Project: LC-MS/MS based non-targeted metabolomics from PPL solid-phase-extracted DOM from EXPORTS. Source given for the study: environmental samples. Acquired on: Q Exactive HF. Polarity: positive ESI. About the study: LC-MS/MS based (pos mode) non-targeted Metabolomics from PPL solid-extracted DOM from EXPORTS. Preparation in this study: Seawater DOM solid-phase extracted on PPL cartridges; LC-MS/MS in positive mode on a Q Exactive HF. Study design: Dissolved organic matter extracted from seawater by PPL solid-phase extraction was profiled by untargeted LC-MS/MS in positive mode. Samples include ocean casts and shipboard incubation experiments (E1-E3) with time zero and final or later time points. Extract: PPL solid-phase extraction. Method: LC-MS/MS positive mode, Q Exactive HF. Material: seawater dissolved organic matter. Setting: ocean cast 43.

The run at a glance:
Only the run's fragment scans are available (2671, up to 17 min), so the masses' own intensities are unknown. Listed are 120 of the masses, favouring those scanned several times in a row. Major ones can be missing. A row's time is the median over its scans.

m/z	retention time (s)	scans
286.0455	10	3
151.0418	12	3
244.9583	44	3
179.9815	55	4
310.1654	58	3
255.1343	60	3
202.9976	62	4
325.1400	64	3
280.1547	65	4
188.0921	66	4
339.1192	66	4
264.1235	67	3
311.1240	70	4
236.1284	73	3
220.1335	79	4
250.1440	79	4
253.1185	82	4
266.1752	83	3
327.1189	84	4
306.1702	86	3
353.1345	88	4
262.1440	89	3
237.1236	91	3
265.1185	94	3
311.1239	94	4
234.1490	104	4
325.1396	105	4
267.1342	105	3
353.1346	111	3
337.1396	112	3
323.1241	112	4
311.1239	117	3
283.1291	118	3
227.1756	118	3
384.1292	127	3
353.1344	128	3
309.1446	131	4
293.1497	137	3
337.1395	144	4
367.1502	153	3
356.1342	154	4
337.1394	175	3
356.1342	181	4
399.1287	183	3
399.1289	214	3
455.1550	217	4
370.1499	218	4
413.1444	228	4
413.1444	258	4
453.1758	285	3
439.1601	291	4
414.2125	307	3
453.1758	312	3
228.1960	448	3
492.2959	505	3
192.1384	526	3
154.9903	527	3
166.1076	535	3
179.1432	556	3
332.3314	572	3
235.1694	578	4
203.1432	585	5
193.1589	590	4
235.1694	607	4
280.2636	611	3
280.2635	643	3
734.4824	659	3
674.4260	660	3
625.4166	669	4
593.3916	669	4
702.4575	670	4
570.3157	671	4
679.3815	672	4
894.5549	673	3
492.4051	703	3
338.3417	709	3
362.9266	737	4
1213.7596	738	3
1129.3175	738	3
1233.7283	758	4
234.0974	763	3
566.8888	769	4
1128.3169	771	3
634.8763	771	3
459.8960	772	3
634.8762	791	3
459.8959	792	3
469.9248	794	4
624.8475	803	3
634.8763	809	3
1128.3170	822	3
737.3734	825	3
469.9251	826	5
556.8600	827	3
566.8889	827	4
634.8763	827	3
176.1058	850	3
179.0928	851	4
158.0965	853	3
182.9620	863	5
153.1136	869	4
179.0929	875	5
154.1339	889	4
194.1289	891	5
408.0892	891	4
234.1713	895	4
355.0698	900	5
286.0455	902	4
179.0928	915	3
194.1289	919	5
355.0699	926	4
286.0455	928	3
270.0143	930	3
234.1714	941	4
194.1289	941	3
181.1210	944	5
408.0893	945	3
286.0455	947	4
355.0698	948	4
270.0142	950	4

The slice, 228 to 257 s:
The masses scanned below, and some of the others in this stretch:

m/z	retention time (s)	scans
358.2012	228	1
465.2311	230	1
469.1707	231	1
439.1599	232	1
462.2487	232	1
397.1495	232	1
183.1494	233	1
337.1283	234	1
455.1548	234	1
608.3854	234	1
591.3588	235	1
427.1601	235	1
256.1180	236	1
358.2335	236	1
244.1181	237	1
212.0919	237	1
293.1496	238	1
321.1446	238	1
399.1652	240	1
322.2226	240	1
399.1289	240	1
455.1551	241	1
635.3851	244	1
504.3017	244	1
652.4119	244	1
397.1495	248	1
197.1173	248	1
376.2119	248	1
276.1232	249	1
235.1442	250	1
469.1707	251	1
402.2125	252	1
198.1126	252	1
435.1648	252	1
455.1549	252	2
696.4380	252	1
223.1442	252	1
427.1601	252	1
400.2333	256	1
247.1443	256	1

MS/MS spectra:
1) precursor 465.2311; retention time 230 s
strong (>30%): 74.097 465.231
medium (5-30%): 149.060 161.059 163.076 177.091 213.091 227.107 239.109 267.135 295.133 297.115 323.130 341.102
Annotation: Ion formula probably C19H38NaO11+. Another ion of the same compound would help confirm this.

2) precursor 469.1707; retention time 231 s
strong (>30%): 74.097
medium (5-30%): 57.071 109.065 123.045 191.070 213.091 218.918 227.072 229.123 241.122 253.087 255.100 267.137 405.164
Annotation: Low-mass fragments fit 123.045 C7H7O2+, 109.065 C7H9O+, 74.097 C4H12N+.

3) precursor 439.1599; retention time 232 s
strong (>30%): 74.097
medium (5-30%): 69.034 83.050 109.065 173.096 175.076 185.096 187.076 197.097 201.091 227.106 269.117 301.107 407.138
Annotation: Ion formula probably C21H27O10+.
Peak assignments: 69.034 C4H5O+ | 83.050 C5H7O+ | 109.065 C7H9O+ | 173.096 C12H13O+ | 175.076 C11H11O2+ | 185.096 C13H13O+ | 187.076 C12H11O2+ | 197.097 C14H13O+ | 201.091 C13H13O2+

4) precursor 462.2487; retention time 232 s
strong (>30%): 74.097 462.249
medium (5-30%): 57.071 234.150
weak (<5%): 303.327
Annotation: Low-mass fragments fit 74.097 C4H12N+. Tentative formulas, best first: C25H36NO7+, score 0.32.

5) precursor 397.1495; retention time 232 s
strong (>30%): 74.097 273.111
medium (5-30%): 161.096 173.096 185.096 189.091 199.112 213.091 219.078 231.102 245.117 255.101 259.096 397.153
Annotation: C19H25O9+; most likely C19H24O9 as [M+H]+. No structure assigned.
Peak assignments: 161.096 C11H13O+ | 173.096 C12H13O+ | 185.096 C13H13O+ | 189.091 C12H13O2+ | 199.112 C14H15O+ (C5H10O8 lost) | 213.091 C14H13O2+ (C5H12O7 lost) | 231.102 C14H15O3+ (C5H10O6 lost) | 245.117 C15H17O3+ (C4H8O6 lost) | 397.153 C19H25O9+ precursor

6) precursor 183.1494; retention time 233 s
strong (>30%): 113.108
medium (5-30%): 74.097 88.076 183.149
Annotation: Composition C10H19N2O+; not identified further.
Peak assignments: 74.097 C4H12N+ (C6H7NO lost) | 88.076 C4H10NO+ (C6H9N lost) | 113.108 C6H13N2+ (C4H6O lost) | 183.149 C10H19N2O+ precursor

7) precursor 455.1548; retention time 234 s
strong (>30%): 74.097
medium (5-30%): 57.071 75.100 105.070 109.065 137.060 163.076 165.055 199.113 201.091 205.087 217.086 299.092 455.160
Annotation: Ion formula probably C21H27O11+. Another ion of the same compound would help confirm this. Some main peaks are unassigned, so the spectrum may be mixed.

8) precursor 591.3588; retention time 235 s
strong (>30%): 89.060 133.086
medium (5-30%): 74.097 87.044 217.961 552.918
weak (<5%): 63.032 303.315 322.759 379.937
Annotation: [M+H]+ of C26H54O14, probably HO-PEG13-OH, OCCOCCOCCOCCOCCOCCOCCOCCOCCOCCOCCOCCOCCO. Likely class: Organooxygen compounds. This scan alone may not settle the call.
Peak assignments: 87.044 C4H7O2+ | 89.060 C4H9O2+ | 133.086 C6H13O3+
Chance of each structure for C26H54O14 [M+H]+: HO-PEG13-OH, OCCOCCOCCOCCOCCOCCOCCOCCOCCOCCOCCOCCOCCO, p=0.73 | something else, p=0.27

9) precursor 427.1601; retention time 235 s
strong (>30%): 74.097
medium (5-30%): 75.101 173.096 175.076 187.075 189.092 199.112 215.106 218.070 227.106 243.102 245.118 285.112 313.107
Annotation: Composition C20H27O10+; not identified further. This scan alone may not settle the call. Some main peaks are unassigned, so the spectrum may be mixed.

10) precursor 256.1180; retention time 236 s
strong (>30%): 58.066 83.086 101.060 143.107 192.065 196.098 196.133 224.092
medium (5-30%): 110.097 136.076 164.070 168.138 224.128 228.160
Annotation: Composition C12H18NO5+; not identified further.
Peak assignments: 58.066 C3H8N+ (C9H10O5 lost) | 83.086 C6H11+ (C6H7NO5 lost) | 101.060 C5H9O2+ (C7H9NO3 lost) | 110.097 C7H12N+ (C5H6O5 lost) | 136.076 C8H10NO+ (C4H8O4 lost) | 143.107 C8H15O2+ (C4H3NO3 lost) | 164.070 C9H10NO2+ (C3H8O3 lost) | 168.138 C10H18NO+ (C2O4 lost) | 192.065 C10H10NO3+ | 196.098 C10H14NO3+ (C2H4O2 lost) | 224.092 C11H14NO4+ (CH4O lost)

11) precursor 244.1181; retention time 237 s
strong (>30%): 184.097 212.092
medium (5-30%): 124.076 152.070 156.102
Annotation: C11H18NO5+; most likely C11H17NO5 as [M+H]+. No structure assigned.
Peak assignments: 124.076 C7H10NO+ (C4H8O4 lost) | 152.070 C8H10NO2+ (C3H8O3 lost) | 156.102 C8H14NO2+ (C3H4O3 lost) | 184.097 C9H14NO3+ (C2H4O2 lost) | 212.092 C10H14NO4+ (CH4O lost)

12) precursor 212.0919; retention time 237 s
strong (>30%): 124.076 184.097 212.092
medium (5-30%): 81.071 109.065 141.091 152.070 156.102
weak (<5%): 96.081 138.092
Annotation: Composition C10H14NO4+; not identified further.
Peak assignments: 81.071 C6H9+ (C4H5NO4 lost) | 96.081 C6H10N+ (C4H4O4 lost) | 109.065 C7H9O+ (C3H5NO3 lost) | 124.076 C7H10NO+ (C3H4O3 lost) | 138.092 C8H12NO+ (C2H2O3 lost) | 141.091 C8H13O2+ (C2HNO2 lost) | 152.070 C8H10NO2+ (C2H4O2 lost) | 156.102 C8H14NO2+ (C2O2 lost) | 184.097 C9H14NO3+ (CO lost) | 212.092 C10H14NO4+ precursor

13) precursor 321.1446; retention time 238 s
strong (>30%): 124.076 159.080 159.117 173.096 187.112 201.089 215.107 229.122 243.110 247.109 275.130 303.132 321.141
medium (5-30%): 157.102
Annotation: Low-mass fragments fit 157.102 C12H13+, 124.076 C7H10NO+.

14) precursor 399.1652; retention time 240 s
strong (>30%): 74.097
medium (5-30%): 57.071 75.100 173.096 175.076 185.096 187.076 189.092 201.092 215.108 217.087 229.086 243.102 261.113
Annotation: Ion formula probably C19H27O9+.
Peak assignments: 57.071 C4H9+ | 173.096 C12H13O+ | 175.076 C11H11O2+ | 185.096 C13H13O+ | 187.076 C12H11O2+ | 189.092 C12H13O2+ | 201.092 C13H13O2+ (C6H14O7 lost) | 215.108 C14H15O2+ (C5H12O7 lost) | 217.087 C13H13O3+ (C6H14O6 lost) | 261.113 C15H17O4+ (C4H10O5 lost)

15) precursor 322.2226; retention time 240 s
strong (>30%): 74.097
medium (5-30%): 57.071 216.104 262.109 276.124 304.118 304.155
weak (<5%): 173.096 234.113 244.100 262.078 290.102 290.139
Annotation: Low-mass fragments fit 74.097 C4H12N+, 57.071 C4H9+. Tentative formulas, best first: C15H32NO6+, score 0.23.

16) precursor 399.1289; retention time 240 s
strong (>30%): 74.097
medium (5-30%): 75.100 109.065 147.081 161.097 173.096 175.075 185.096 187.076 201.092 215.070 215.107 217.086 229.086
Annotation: C18H23O10+; most likely C18H22O10 as [M+H]+. No structure assigned.
Peak assignments: 109.065 C7H9O+ | 147.081 C10H11O+ | 161.097 C11H13O+ | 173.096 C12H13O+ | 187.076 C12H11O2+ | 201.092 C13H13O2+ (C5H10O8 lost) | 215.107 C14H15O2+ (C4H8O8 lost) | 217.086 C13H13O3+ (C5H10O7 lost) | 229.086 C14H13O3+ (C4H10O7 lost)

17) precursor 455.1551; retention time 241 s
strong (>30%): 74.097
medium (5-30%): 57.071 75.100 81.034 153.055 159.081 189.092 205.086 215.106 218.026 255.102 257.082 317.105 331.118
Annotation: Ion formula probably C21H27O11+. Some main peaks are unassigned, so the spectrum may be mixed.

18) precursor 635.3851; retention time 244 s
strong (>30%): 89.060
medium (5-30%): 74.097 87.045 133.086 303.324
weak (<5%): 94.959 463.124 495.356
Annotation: [M+H]+ of C28H58O15, probably HO-PEG14-OH, OCCOCCOCCOCCOCCOCCOCCOCCOCCOCCOCCOCCOCCOCCO.
Peak assignments: 87.045 C4H7O2+ | 89.060 C4H9O2+ | 133.086 C6H13O3+
Chance of each structure for C28H58O15 [M+H]+: HO-PEG14-OH, OCCOCCOCCOCCOCCOCCOCCOCCOCCOCCOCCOCCOCCOCCO, p=0.80 | something else, p=0.20

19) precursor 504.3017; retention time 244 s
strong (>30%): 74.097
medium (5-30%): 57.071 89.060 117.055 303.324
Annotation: Composition C21H46NO12+; not identified further.
Peak assignments: 57.071 C4H9+ | 89.060 C4H9O2+ | 117.055 C5H9O3+

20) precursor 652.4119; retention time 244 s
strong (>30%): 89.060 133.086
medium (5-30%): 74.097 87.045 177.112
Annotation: Appears at about the same time as scan 18, and the two masses fit one molecule, C28H58O15, as [M+H]+ there and [M+NH4]+ here. [M+NH4]+ of C28H58O15, probably HO-PEG14-OH, OCCOCCOCCOCCOCCOCCOCCOCCOCCOCCOCCOCCOCCOCCO.
Peak assignments: 87.045 C4H7O2+ | 89.060 C4H9O2+ | 133.086 C6H13O3+
Chance of each structure for C28H58O15 [M+NH4]+: HO-PEG14-OH, OCCOCCOCCOCCOCCOCCOCCOCCOCCOCCOCCOCCOCCOCCO, p=0.85 | something else, p=0.15

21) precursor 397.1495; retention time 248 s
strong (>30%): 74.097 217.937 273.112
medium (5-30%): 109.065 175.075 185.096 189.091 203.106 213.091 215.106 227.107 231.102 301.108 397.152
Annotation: C19H25O9+; most likely C19H24O9 as [M+H]+. No structure assigned.
Peak assignments: 109.065 C7H9O+ | 175.075 C11H11O2+ | 185.096 C13H13O+ | 189.091 C12H13O2+ | 213.091 C14H13O2+ (C5H12O7 lost) | 227.107 C15H15O2+ (C4H10O7 lost) | 231.102 C14H15O3+ (C5H10O6 lost) | 301.108 C17H17O5+ | 397.152 C19H25O9+ precursor

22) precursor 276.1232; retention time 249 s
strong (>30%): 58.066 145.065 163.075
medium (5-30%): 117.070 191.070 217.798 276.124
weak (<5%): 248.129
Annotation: Composition C15H18NO4+; not identified further. Likely class: Carboxylic acids and derivatives.
Peak assignments: 58.066 C3H8N+ | 117.070 C9H9+ (C6H9NO4 lost) | 145.065 C10H9O+ (C5H9NO3 lost) | 163.075 C10H11O2+ (C5H7NO2 lost) | 191.070 C11H11O3+ (C4H7NO lost) | 248.129 C14H18NO3+ (CO lost) | 276.124 C15H18NO4+ precursor

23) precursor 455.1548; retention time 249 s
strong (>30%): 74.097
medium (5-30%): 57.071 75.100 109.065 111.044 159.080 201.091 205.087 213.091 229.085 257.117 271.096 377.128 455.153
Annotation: Low-mass fragments fit 111.044 C6H7O2+, 109.065 C7H9O+, 74.097 C4H12N+.

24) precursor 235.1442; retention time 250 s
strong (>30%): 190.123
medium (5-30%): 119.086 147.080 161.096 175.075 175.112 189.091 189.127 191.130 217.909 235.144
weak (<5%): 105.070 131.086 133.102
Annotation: Composition C13H19N2O2+; not identified further.
Peak assignments: 105.070 C8H9+ (C5H10N2O2 lost) | 119.086 C9H11+ (C4H8N2O2 lost) | 131.086 C10H11+ (C3H8N2O2 lost) | 133.102 C10H13+ (C3H6N2O2 lost) | 147.080 C10H11O+ (C3H8N2O lost) | 161.096 C11H13O+ (C2H6N2O lost) | 175.075 C11H11O2+ (C2H8N2 lost) | 175.112 C12H15O+ (CH4N2O lost) | 189.091 C12H13O2+ (CH6N2 lost) | 190.123 C12H16NO+ (CH3NO lost) | 191.130 C12H17NO+• | 235.144 C13H19N2O2+ precursor

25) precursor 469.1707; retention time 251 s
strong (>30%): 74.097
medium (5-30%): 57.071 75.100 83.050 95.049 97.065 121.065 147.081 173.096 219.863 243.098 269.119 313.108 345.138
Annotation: Low-mass fragments fit 121.065 C8H9O+, 97.065 C6H9O+, 95.049 C6H7O+, 74.097 C4H12N+.

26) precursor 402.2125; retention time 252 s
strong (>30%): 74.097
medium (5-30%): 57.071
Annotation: Ion formula probably C19H32NO8+. Another ion of the same compound would help confirm this.
Peak assignments: 57.071 C4H9+ | 74.097 C4H12N+

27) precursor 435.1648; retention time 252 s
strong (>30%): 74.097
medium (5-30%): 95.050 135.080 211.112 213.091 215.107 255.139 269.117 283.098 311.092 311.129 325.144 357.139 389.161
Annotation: Ion formula probably C22H27O9+.
Peak assignments: 95.050 C6H7O+ | 135.080 C9H11O+ | 211.112 C15H15O+ | 213.091 C14H13O2+ | 215.107 C14H15O2+ | 255.139 C17H19O2+ (C5H8O7 lost) | 283.098 C17H15O4+ (C5H12O5 lost) | 311.129 C19H19O4+ (C3H8O5 lost) | 325.144 C20H21O4+ (C2H6O5 lost) | 389.161 C21H25O7+ (CH2O2 lost)

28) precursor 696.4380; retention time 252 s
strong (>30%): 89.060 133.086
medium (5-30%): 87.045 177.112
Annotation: [M+NH4]+ of C30H62O16, probably HO-PEG15-OH, OCCOCCOCCOCCOCCOCCOCCOCCOCCOCCOCCOCCOCCOCCOCCO.
Peak assignments: 87.045 C4H7O2+ | 89.060 C4H9O2+ | 133.086 C6H13O3+ | 177.112 C8H17O4+
Chance of each structure for C30H62O16 [M+NH4]+: HO-PEG15-OH, OCCOCCOCCOCCOCCOCCOCCOCCOCCOCCOCCOCCOCCOCCOCCO, p=0.88 | something else, p=0.12

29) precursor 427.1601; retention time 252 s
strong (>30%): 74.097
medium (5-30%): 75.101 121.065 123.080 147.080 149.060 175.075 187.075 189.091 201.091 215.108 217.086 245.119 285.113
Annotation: Ion formula probably C20H27O10+. Some main peaks are unassigned, so the spectrum may be mixed.

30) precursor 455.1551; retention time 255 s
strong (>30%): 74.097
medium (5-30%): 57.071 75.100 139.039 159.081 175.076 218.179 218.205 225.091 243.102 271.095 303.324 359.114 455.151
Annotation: Low-mass fragments fit 159.081 C11H11O+, 139.039 C7H7O3+, 74.097 C4H12N+.

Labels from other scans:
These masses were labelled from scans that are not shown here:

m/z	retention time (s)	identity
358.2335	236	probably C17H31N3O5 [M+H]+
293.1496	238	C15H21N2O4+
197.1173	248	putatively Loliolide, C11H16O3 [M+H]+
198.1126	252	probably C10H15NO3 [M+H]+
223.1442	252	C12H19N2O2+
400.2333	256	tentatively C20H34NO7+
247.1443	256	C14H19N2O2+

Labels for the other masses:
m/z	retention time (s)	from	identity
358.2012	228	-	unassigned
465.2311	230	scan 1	tentatively C19H38NaO11+
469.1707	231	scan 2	unassigned
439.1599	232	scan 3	tentatively C21H27O10+
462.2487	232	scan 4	unassigned
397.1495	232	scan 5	probably C19H24O9 [M+H]+
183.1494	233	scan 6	C10H19N2O+
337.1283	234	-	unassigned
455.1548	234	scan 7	tentatively C21H27O11+ (the spectrum may be mixed)
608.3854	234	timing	probably [M+NH4]+ of the molecule that gives 591.3588 (likely HO-PEG13-OH), usually a lab contaminant
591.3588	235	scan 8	likely HO-PEG13-OH, C26H54O14 [M+H]+, usually a lab contaminant
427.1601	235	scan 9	probably C20H27O10+ (the spectrum may be mixed)
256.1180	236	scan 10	C12H18NO5+
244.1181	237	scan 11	probably C11H17NO5 [M+H]+
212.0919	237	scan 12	C10H14NO4+
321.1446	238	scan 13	unassigned
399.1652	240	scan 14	tentatively C19H27O9+
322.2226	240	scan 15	unassigned
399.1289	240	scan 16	probably C18H22O10 [M+H]+
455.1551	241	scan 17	tentatively C21H27O11+ (the spectrum may be mixed)
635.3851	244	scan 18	likely HO-PEG14-OH, C28H58O15 [M+H]+, usually a lab contaminant
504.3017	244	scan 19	C21H46NO12+
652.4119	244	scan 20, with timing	probably [M+NH4]+ of the molecule that gives 635.3851 (likely HO-PEG14-OH), usually a lab contaminant
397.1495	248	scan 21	probably C19H24O9 [M+H]+
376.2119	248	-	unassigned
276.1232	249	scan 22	C15H18NO4+
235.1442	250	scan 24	C13H19N2O2+
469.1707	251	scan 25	unassigned
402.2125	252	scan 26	tentatively C19H32NO8+
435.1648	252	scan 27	tentatively C22H27O9+
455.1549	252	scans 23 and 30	unassigned
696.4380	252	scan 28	likely HO-PEG15-OH, C30H62O16 [M+NH4]+, usually a lab contaminant
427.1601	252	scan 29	tentatively C20H27O10+ (the spectrum may be mixed)

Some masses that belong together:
- At 235 s, 2 masses probably come from one molecule, likely HO-PEG13-OH (C26H54O14), usually a lab contaminant: 591.3588 [M+H]+ and 608.3854 [M+NH4]+.
- At 244 s, 2 masses probably come from one molecule, likely HO-PEG14-OH (C28H58O15), usually a lab contaminant: 635.3851 [M+H]+ and 652.4119 [M+NH4]+.